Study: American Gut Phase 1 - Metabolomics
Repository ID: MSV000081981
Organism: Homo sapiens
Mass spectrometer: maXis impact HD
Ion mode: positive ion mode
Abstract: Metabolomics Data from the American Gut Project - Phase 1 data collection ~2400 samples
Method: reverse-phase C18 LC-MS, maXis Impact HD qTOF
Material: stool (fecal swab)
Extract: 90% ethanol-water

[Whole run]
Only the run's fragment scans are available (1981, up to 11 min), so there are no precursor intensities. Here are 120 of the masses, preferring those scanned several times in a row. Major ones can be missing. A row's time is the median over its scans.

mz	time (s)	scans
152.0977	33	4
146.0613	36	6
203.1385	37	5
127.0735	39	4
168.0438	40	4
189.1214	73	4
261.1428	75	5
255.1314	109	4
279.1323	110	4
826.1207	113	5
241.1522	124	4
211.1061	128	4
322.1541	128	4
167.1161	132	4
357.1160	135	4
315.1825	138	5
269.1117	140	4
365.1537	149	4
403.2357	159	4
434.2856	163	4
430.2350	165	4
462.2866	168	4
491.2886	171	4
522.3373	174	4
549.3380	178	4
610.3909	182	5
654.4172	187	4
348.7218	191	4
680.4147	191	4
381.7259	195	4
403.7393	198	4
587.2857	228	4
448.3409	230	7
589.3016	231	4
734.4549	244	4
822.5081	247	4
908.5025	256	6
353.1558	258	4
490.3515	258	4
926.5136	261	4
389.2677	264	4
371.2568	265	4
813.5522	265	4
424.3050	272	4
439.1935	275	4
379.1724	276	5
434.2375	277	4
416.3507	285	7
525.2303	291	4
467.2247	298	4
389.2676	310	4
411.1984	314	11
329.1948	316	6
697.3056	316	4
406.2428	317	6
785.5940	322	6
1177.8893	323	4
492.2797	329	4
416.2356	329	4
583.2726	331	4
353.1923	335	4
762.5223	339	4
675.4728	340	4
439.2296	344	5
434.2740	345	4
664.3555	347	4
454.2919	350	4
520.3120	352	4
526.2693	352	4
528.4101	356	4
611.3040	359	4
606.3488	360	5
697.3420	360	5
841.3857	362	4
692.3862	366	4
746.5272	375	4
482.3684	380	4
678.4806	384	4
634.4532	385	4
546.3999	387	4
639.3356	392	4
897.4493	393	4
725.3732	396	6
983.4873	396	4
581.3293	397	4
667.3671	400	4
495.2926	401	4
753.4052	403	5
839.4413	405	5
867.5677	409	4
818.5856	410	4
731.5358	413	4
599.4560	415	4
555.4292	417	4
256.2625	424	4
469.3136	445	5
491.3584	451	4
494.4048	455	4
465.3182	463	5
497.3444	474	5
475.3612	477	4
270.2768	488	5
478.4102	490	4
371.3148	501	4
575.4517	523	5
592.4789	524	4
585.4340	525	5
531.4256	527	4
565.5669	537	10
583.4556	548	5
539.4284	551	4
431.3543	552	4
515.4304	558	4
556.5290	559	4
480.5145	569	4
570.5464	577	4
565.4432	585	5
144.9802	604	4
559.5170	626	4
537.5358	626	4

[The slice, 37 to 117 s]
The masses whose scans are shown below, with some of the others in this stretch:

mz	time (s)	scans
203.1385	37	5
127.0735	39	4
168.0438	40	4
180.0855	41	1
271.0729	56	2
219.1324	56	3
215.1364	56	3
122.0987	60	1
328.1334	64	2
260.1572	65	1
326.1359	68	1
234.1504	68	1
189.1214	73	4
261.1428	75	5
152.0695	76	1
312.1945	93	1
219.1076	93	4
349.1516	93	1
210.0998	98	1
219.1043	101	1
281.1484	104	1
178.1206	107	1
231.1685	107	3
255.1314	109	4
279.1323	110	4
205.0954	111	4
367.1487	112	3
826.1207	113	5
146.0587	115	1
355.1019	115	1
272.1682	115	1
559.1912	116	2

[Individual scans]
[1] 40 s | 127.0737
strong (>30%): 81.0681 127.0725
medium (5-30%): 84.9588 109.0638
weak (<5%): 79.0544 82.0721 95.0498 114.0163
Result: Ion C7H11O2+, likely [M+H]+ of C7H10O2; structure open. (p = 0.93).
Possible structures for C7H10O2 [M+H]+ (probability): CC1CC(C)C(=O)C1=O (0.30); 1-Cyclohexene-1-carboxylic acid, O=C(O)C1=CCCCC1 (0.11); 3,4-Dimethyl-1,2-cyclopentanedione, CC1CC(=O)C(=O)C1C (0.05); 3-Methyl-1,2-cyclohexanedione, CC1CCCC(=O)C1=O (0.05); 3,3-dimethylcyclopentane-1,2-dione, CC1(C)CCC(=O)C1=O (0.03); none of these (0.46)
Peak formulas, by exact mass: 79.0544 = C6H7+ (loss of CH4O2); 81.0681 = C6H9+ (loss of CH2O2); 95.0498 = C6H7O+ (loss of CH4O); 109.0638 = C7H9O+ (loss of H2O); 127.0725 = C7H11O2+ (precursor)

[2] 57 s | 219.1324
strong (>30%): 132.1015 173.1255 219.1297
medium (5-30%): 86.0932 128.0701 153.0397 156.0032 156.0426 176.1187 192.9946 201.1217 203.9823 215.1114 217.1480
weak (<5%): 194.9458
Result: Ion C9H19N2O4+, likely [M+H]+ of C9H18N2O4; structure open. (p = 0.76). Likely class: Carboxylic acids and derivatives.
Possible structures for C9H18N2O4 [M+H]+ (probability): Serylleucine, CC(C)CC(NC(=O)C(N)CO)C(=O)O (0.31); CC(C)CC(NC(=O)C(O)CN)C(=O)O (0.09); none of these (0.60)
Peak formulas, by exact mass: 128.0701 = C6H10NO2+ (loss of C3H9NO2); 132.1015 = C6H14NO2+ (loss of C3H5NO2); 173.1255 = C8H17N2O2+ (loss of CH2O2); 201.1217 = C9H17N2O3+ (loss of H2O); 219.1297 = C9H19N2O4+ (precursor)

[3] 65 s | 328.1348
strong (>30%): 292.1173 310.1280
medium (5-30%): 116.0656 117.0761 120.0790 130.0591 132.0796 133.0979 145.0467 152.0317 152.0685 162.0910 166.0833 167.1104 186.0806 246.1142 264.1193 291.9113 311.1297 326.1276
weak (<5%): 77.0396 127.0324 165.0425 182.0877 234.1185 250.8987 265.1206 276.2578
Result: Ion C15H22NO7+, likely [M+H]+ of C15H21NO7; structure open. This scan alone may not settle the call. (p = 0.79).
Possible structures for C15H21NO7 [M+H]+ (probability): NC(Cc1ccccc1)C(=O)OCC1OC(O)(CO)C(O)C1O (0.04); NC(Cc1ccccc1)C(=O)OCC(=O)C(O)C(O)C(O)CO (0.04); NC(Cc1ccccc1)C(=O)OCC1(O)OC(CO)C(O)C1O (0.04); NC(Cc1ccccc1)C(=O)OC(C(O)C=O)C(O)C(O)CO (0.03); O=CC(NC(Cc1ccccc1)C(=O)O)C(O)C(O)C(O)CO (0.03); none of these (0.82)
Peak formulas, by exact mass: 77.0396 = C6H5+; 120.0790 = C8H10N+; 132.0796 = C9H10N+; 145.0467 = C6H9O4+; 152.0317 = C7H6NO3+; 152.0685 = C8H10NO2+; 162.0910 = C10H12NO+; 166.0833 = C9H12NO2+; 264.1193 = C14H18NO4+ (loss of CH2O2 + H2O); 292.1173 = C15H18NO5+ (loss of 2 H2O); 310.1280 = C15H20NO6+ (loss of H2O)

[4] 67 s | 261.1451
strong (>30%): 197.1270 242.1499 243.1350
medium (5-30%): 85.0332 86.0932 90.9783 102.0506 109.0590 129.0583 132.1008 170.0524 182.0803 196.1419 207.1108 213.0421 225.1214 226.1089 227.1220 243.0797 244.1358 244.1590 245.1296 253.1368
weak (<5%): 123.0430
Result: Best ion formula, uncertain: C11H21N2O5+. This scan alone may not settle the call.

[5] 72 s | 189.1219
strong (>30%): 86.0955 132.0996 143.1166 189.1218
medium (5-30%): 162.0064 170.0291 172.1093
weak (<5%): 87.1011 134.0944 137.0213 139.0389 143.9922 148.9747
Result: Ion C8H17N2O3+, likely [M+H]+ of C8H16N2O3; structure open. (p = 0.94).
Possible structures for C8H16N2O3 [M+H]+ (probability): Gly-Ile, CCC(C)C(NC(=O)CN)C(=O)O (0.17); Gly-Leu, CC(C)CC(NC(=O)CN)C(=O)O (0.09); none of these (0.74)
Peak formulas, by exact mass: 86.0955 = C5H12N+; 132.0996 = C6H14NO2+ (loss of C2H3NO); 143.1166 = C7H15N2O+ (loss of CH2O2); 189.1218 = C8H17N2O3+ (precursor)

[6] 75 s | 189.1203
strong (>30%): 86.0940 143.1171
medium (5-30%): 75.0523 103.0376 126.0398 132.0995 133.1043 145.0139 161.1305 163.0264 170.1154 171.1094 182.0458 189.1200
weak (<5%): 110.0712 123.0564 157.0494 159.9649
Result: Ion C8H17N2O3+, likely [M+H]+ of C8H16N2O3; structure open. (p = 0.85). Likely class: Carboxylic acids and derivatives.
Possible structures for C8H16N2O3 [M+H]+ (probability): Gly-Ile, CCC(C)C(NC(=O)CN)C(=O)O (0.13); Gly-Leu, CC(C)CC(NC(=O)CN)C(=O)O (0.07); none of these (0.80)
Peak formulas, by exact mass: 86.0940 = C5H12N+; 103.0376 = C4H7O3+ (loss of C4H10N2); 132.0995 = C6H14NO2+ (loss of C2H3NO); 143.1171 = C7H15N2O+ (loss of CH2O2); 171.1094 = C8H15N2O2+ (loss of H2O); 189.1200 = C8H17N2O3+ (precursor)

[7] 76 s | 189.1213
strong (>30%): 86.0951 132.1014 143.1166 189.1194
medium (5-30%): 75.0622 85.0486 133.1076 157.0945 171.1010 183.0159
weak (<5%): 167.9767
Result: Ion C8H17N2O3+, likely [M+H]+ of C8H16N2O3; structure open. (p = 0.94). Likely class: Carboxylic acids and derivatives.
Possible structures for C8H16N2O3 [M+H]+ (probability): Gly-Ile, CCC(C)C(NC(=O)CN)C(=O)O (0.17); Gly-Leu, CC(C)CC(NC(=O)CN)C(=O)O (0.09); none of these (0.74)
Peak formulas, by exact mass: 86.0951 = C5H12N+; 132.1014 = C6H14NO2+ (loss of C2H3NO); 143.1166 = C7H15N2O+ (loss of CH2O2); 157.0945 = C7H13N2O2+ (loss of CH4O); 189.1194 = C8H17N2O3+ (precursor)

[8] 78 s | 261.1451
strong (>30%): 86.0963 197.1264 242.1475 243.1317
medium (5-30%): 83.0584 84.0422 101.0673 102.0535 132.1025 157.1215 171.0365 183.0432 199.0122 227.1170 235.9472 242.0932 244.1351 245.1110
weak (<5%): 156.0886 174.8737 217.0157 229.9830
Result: Ion C11H21N2O5+, likely [M+H]+ of C11H20N2O5; structure open. (p = 0.96). Likely class: Carboxylic acids and derivatives.
Possible structures for C11H20N2O5 [M+H]+ (probability): Glu-Leu, CC(C)CC(NC(=O)C(N)CCC(=O)O)C(=O)O (0.17); glutamylisoleucine, CCC(C)C(NC(=O)C(N)CCC(=O)O)C(=O)O (0.14); gamma-Glutamylleucine, CC(C)CC(NC(=O)CCC(N)C(=O)O)C(=O)O (0.05); none of these (0.64)
Peak formulas, by exact mass: 83.0584 = C4H7N2+; 84.0422 = C4H6NO+; 86.0963 = C5H12N+; 102.0535 = C4H8NO2+; 132.1025 = C6H14NO2+; 157.1215 = C9H17O2+; 197.1264 = C10H17N2O2+ (loss of CH2O2 + H2O); 243.1317 = C11H19N2O4+ (loss of H2O); 245.1110 = C10H17N2O5+ (loss of CH4)

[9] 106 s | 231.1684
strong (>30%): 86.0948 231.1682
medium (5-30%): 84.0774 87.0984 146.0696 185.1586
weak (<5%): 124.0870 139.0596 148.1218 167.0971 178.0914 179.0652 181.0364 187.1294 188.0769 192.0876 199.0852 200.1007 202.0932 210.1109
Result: Ion C11H23N2O3+, likely [M+H]+ of C11H22N2O3; structure open. (p = 0.80). Likely class: Carboxylic acids and derivatives.
Peak formulas, by exact mass: 86.0948 = C5H12N+; 231.1682 = C11H23N2O3+ (precursor)

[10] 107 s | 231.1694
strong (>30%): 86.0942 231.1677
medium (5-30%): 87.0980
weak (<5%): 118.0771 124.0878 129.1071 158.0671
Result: Ion C11H23N2O3+, likely [M+H]+ of C11H22N2O3; structure open. (p = 0.94). Likely class: Carboxylic acids and derivatives.
Peak formulas, by exact mass: 86.0942 = C5H12N+; 231.1677 = C11H23N2O3+ (precursor)

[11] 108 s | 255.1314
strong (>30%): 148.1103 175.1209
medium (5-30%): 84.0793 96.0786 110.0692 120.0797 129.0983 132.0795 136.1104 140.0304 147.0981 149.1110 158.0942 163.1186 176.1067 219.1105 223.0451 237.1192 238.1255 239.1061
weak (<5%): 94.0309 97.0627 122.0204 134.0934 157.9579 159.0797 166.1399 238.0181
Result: [M+H]+ of C12H18N2O4; best candidate, uncertain: pyrraline, NC(CCCCn1c(C=O)ccc1CO)C(=O)O. (p = 0.62). Likely class: Carboxylic acids and derivatives.
Possible structures for C12H18N2O4 [M+H]+ (probability): pyrraline, NC(CCCCn1c(C=O)ccc1CO)C(=O)O (0.62); NCCCCC(C(=O)O)n1c(C=O)ccc1CO (in silico) (0.03); none of these (0.35)
Peak formulas, by exact mass: 84.0793 = C5H10N+; 96.0786 = C6H10N+; 120.0797 = C8H10N+; 132.0795 = C9H10N+; 134.0934 = C9H12N+; 136.1104 = C9H14N+; 148.1103 = C10H14N+; 158.0942 = C11H12N+; 159.0797 = C11H11O+; 175.1209 = C11H15N2+ (loss of CH4O4); 176.1067 = C11H14NO+ (loss of CH5NO3); 219.1105 = C12H15N2O2+ (loss of 2 H2O); 237.1192 = C12H17N2O3+ (loss of H2O)

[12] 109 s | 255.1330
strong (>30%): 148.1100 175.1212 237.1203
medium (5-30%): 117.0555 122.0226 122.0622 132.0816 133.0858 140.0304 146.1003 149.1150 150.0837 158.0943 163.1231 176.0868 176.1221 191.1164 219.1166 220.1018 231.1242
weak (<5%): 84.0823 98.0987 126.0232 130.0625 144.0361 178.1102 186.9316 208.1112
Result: [M+H]+ of C12H18N2O4; best candidate, uncertain: pyrraline, NC(CCCCn1c(C=O)ccc1CO)C(=O)O. (p = 0.63). Likely class: Carboxylic acids and derivatives.
Possible structures for C12H18N2O4 [M+H]+ (probability): pyrraline, NC(CCCCn1c(C=O)ccc1CO)C(=O)O (0.63); NCCCCC(C(=O)O)n1c(C=O)ccc1CO (in silico) (0.03); none of these (0.34)
Peak formulas, by exact mass: 122.0226 = C6H4NO2+; 133.0858 = C6H13O3+; 148.1100 = C10H14N+; 158.0943 = C11H12N+; 163.1231 = C10H15N2+ (loss of C2H4O4); 175.1212 = C11H15N2+ (loss of CH4O4); 191.1164 = C11H15N2O+ (loss of CH2O2 + H2O); 237.1203 = C12H17N2O3+ (loss of H2O)

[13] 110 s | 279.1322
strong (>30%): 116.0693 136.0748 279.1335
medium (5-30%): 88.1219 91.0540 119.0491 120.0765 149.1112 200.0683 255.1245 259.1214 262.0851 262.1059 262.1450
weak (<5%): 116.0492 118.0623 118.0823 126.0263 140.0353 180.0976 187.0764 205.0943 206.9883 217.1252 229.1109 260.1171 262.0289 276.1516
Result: Tentatively tyrosyl-proline, NC(Cc1ccc(O)cc1)C(=O)N1CCCC1C(=O)O or a related isomer (C14H18N2O4, [M+H]+). (p = 0.64). Likely class: Carboxylic acids and derivatives.
Possible structures for C14H18N2O4 [M+H]+ (probability): tyrosyl-proline, NC(Cc1ccc(O)cc1)C(=O)N1CCCC1C(=O)O (0.45); none of these (0.55)
Peak formulas, by exact mass: 91.0540 = C7H7+; 116.0492 = C8H6N+; 116.0693 = C5H10NO2+; 119.0491 = C8H7O+; 136.0748 = C8H10NO+; 200.0683 = C12H10NO2+; 205.0943 = C11H13N2O2+ (loss of C3H6O2); 262.1059 = C14H16NO4+ (loss of NH3); 279.1335 = C14H19N2O4+ (precursor)

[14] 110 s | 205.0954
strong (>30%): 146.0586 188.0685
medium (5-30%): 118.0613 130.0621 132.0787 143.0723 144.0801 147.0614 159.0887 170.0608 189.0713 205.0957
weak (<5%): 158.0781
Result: [M+H]+ of C11H12N2O2, probably Tryptophan, NC(Cc1c[nH]c2ccccc12)C(=O)O. (p = 0.83). Likely class: Indoles and derivatives.
Possible structures for C11H12N2O2 [M+H]+ (probability): Tryptophan, NC(Cc1c[nH]c2ccccc12)C(=O)O (0.83); none of these (0.17)
Peak formulas, by exact mass: 130.0621 = C9H8N+ indolylmethyl (quinolinium); 132.0787 = C9H10N+ (*Cc1c[nH]c2ccccc12); 144.0801 = C10H10N+ (loss of CH3NO2); 146.0586 = C9H8NO+ (loss of C2H5NO); 159.0887 = C10H11N2+ tryptophan immonium; 188.0685 = C11H10NO2+ (loss of NH3); 205.0957 = C11H13N2O2+ (precursor)

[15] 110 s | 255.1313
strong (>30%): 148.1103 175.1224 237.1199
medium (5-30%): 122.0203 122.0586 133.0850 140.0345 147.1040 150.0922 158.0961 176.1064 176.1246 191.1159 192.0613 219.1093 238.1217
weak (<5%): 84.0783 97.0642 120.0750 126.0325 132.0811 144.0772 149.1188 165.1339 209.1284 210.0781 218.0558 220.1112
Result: [M+H]+ of C12H18N2O4; best candidate, uncertain: pyrraline, NC(CCCCn1c(C=O)ccc1CO)C(=O)O. (p = 0.63). Likely class: Carboxylic acids and derivatives.
Possible structures for C12H18N2O4 [M+H]+ (probability): pyrraline, NC(CCCCn1c(C=O)ccc1CO)C(=O)O (0.63); NCCCCC(C(=O)O)n1c(C=O)ccc1CO (in silico) (0.03); none of these (0.34)
Peak formulas, by exact mass: 84.0783 = C5H10N+; 97.0642 = C6H9O+; 122.0586 = C7H8NO+; 133.0850 = C6H13O3+; 140.0345 = C6H6NO3+; 148.1103 = C10H14N+; 158.0961 = C11H12N+; 175.1224 = C11H15N2+ (loss of CH4O4); 176.1064 = C11H14NO+ (loss of CH5NO3); 191.1159 = C11H15N2O+ (loss of CH2O2 + H2O); 209.1284 = C11H17N2O2+ (loss of CH2O2); 219.1093 = C12H15N2O2+ (loss of 2 H2O); 237.1199 = C12H17N2O3+ (loss of H2O)

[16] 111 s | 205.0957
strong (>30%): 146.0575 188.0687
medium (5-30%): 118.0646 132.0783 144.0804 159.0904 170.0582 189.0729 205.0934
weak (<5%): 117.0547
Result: [M+H]+ of C11H12N2O2, probably Tryptophan, NC(Cc1c[nH]c2ccccc12)C(=O)O. (p = 0.83).
Possible structures for C11H12N2O2 [M+H]+ (probability): Tryptophan, NC(Cc1c[nH]c2ccccc12)C(=O)O (0.83); none of these (0.17)
Peak formulas, by exact mass: 118.0646 = C8H8N+ (*c1c[nH]c2ccccc12); 132.0783 = C9H10N+ (*Cc1c[nH]c2ccccc12); 144.0804 = C10H10N+ (loss of CH3NO2); 146.0575 = C9H8NO+ (loss of C2H5NO); 159.0904 = C10H11N2+ tryptophan immonium; 170.0582 = C11H8NO+ (loss of H2O + NH3); 188.0687 = C11H10NO2+ (loss of NH3); 205.0934 = C11H13N2O2+ (precursor)

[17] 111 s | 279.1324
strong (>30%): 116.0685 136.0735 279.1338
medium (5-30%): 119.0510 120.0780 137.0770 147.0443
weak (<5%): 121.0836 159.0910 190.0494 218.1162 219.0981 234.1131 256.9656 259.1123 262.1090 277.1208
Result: Likely tyrosyl-proline, NC(Cc1ccc(O)cc1)C(=O)N1CCCC1C(=O)O or a close isomer (C14H18N2O4, [M+H]+). (p = 0.75). Likely class: Carboxylic acids and derivatives.
Peak formulas, by exact mass: 116.0685 = C5H10NO2+; 120.0780 = C8H10N+; 136.0735 = C8H10NO+; 147.0443 = C9H7O2+; 279.1338 = C14H19N2O4+ (precursor)

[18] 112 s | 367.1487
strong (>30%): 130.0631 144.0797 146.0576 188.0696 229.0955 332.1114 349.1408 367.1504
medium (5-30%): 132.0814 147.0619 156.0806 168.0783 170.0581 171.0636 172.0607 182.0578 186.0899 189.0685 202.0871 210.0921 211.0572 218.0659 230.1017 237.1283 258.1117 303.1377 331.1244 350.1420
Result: Likely 1-beta-D-Glucopyranosyl-L-tryptophan, NC(Cc1cn(C2OC(CO)C(O)C(O)C2O)c2ccccc12)C(=O)O or a close isomer (C17H22N2O7, [M+H]+). (p = 0.80).
Peak formulas, by exact mass: 130.0631 = C9H8N+; 132.0814 = C9H10N+; 144.0797 = C10H10N+; 146.0576 = C9H8NO+; 156.0806 = C11H10N+; 168.0783 = C12H10N+; 170.0581 = C11H8NO+; 171.0636 = C8H11O4+; 182.0578 = C12H8NO+; 186.0899 = C12H12NO+; 188.0696 = C11H10NO2+; 189.0685 = C15H9+; 211.0572 = C10H11O5+; 229.0955 = C13H13N2O2+; 258.1117 = C15H16NO3+; 331.1244 = C17H19N2O5+ (loss of 2 H2O); 332.1114 = C17H18NO6+ (loss of H2O + NH3); 367.1504 = C17H23N2O7+ (precursor)

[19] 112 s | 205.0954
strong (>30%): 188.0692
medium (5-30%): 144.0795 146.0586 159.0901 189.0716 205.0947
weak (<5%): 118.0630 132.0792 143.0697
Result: [M+H]+ of C11H12N2O2, probably Tryptophan, NC(Cc1c[nH]c2ccccc12)C(=O)O. (p = 0.84).
Possible structures for C11H12N2O2 [M+H]+ (probability): Tryptophan, NC(Cc1c[nH]c2ccccc12)C(=O)O (0.84); none of these (0.16)
Peak formulas, by exact mass: 118.0630 = C8H8N+ (*c1c[nH]c2ccccc12); 132.0792 = C9H10N+ (*Cc1c[nH]c2ccccc12); 144.0795 = C10H10N+ (loss of CH3NO2); 146.0586 = C9H8NO+ (loss of C2H5NO); 159.0901 = C10H11N2+ tryptophan immonium; 188.0692 = C11H10NO2+ (loss of NH3); 205.0947 = C11H13N2O2+ (precursor)

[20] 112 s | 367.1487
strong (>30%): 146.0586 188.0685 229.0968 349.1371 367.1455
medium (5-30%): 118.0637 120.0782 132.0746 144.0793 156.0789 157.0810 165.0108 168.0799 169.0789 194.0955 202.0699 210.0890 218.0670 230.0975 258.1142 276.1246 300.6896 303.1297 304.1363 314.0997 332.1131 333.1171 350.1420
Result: Likely 1-beta-D-Glucopyranosyl-L-tryptophan, NC(Cc1cn(C2OC(CO)C(O)C(O)C2O)c2ccccc12)C(=O)O or a close isomer (C17H22N2O7, [M+H]+). (p = 0.72).
Possible structures for C17H22N2O7 [M+H]+ (probability): 1-beta-D-Glucopyranosyl-L-tryptophan, NC(Cc1cn(C2OC(CO)C(O)C(O)C2O)c2ccccc12)C(=O)O (0.10); Tryptophan 2-C-mannoside, NC(Cc1c(C2OC(CO)C(O)C(O)C2O)[nH]c2ccccc12)C(=O)O (0.10); none of these (0.80)
Peak formulas, by exact mass: 118.0637 = C8H8N+; 120.0782 = C8H10N+; 144.0793 = C10H10N+; 146.0586 = C9H8NO+; 156.0789 = C11H10N+; 165.0108 = C3H5N2O6+; 168.0799 = C12H10N+; 169.0789 = C4H13N2O5+; 188.0685 = C11H10NO2+; 194.0955 = C14H12N+; 202.0699 = C8H12NO5+; 210.0890 = C14H12NO+; 229.0968 = C13H13N2O2+; 303.1297 = C16H19N2O4+ (loss of CH2O2 + H2O); 314.0997 = C17H16NO5+ (loss of 2 H2O + NH3); 332.1131 = C17H18NO6+ (loss of H2O + NH3); 349.1371 = C17H21N2O6+ (loss of H2O); 367.1455 = C17H23N2O7+ (precursor)

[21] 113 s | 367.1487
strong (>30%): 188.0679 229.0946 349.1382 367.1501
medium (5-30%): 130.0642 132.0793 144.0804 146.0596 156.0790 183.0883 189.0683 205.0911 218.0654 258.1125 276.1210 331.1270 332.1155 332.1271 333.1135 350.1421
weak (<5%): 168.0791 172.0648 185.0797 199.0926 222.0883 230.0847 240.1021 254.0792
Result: [M+H]+ of C17H22N2O7; best candidate, uncertain: 1-beta-D-Glucopyranosyl-L-tryptophan, NC(Cc1cn(C2OC(CO)C(O)C(O)C2O)c2ccccc12)C(=O)O. (p = 0.51).
Possible structures for C17H22N2O7 [M+H]+ (probability): 1-beta-D-Glucopyranosyl-L-tryptophan, NC(Cc1cn(C2OC(CO)C(O)C(O)C2O)c2ccccc12)C(=O)O (0.51); none of these (0.49)
Peak formulas, by exact mass: 130.0642 = C9H8N+; 132.0793 = C9H10N+; 144.0804 = C10H10N+; 146.0596 = C9H8NO+; 156.0790 = C11H10N+; 168.0791 = C12H10N+; 183.0883 = C12H11N2+; 185.0797 = C9H13O4+; 188.0679 = C11H10NO2+; 218.0654 = C8H12NO6+; 222.0883 = C15H12NO+; 229.0946 = C13H13N2O2+; 240.1021 = C15H14NO2+; 254.0792 = C15H12NO3+; 258.1125 = C15H16NO3+; 276.1210 = C15H18NO4+ (loss of C2H5NO3); 331.1270 = C17H19N2O5+ (loss of 2 H2O); 349.1382 = C17H21N2O6+ (loss of H2O); 367.1501 = C17H23N2O7+ (precursor)

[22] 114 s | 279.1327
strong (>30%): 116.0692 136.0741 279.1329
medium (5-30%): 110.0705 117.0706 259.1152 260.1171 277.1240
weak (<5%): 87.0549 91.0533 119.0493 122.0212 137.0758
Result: Likely tyrosyl-proline, NC(Cc1ccc(O)cc1)C(=O)N1CCCC1C(=O)O or a close isomer (C14H18N2O4, [M+H]+). (p = 0.75). Likely class: Carboxylic acids and derivatives.
Peak formulas, by exact mass: 91.0533 = C7H7+; 116.0692 = C5H10NO2+; 119.0493 = C8H7O+; 136.0741 = C8H10NO+; 279.1329 = C14H19N2O4+ (precursor)

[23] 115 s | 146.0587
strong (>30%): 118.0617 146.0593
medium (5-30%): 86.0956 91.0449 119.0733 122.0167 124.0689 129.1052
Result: Best ion formula, uncertain: C9H8NO+. This scan alone may not settle the call.

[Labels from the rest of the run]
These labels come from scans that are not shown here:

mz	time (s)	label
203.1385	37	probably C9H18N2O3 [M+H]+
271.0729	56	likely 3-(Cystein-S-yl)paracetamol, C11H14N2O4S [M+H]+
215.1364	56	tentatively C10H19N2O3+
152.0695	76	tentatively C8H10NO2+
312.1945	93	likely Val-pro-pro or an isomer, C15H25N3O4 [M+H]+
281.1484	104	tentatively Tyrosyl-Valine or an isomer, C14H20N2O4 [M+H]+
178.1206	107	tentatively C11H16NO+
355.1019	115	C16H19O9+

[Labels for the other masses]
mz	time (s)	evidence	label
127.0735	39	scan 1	probably C7H10O2 [M+H]+
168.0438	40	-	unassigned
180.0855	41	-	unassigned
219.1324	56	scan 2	probably C9H18N2O4 [M+H]+
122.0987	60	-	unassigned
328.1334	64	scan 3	probably C15H21NO7 [M+H]+
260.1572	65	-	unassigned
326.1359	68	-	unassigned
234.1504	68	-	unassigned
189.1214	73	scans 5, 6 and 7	probably C8H16N2O3 [M+H]+
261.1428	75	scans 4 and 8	probably C11H20N2O5 [M+H]+
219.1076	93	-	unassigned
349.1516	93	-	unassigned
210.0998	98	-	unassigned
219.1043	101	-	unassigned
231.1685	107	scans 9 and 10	probably C11H22N2O3 [M+H]+
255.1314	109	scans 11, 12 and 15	tentatively pyrraline, C12H18N2O4 [M+H]+
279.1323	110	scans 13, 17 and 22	likely tyrosyl-proline or an isomer, C14H18N2O4 [M+H]+
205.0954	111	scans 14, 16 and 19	likely Tryptophan, C11H12N2O2 [M+H]+
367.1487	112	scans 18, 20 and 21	likely 1-beta-D-Glucopyranosyl-L-tryptophan or an isomer, C17H22N2O7 [M+H]+
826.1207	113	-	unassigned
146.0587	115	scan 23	tentatively C9H8NO+
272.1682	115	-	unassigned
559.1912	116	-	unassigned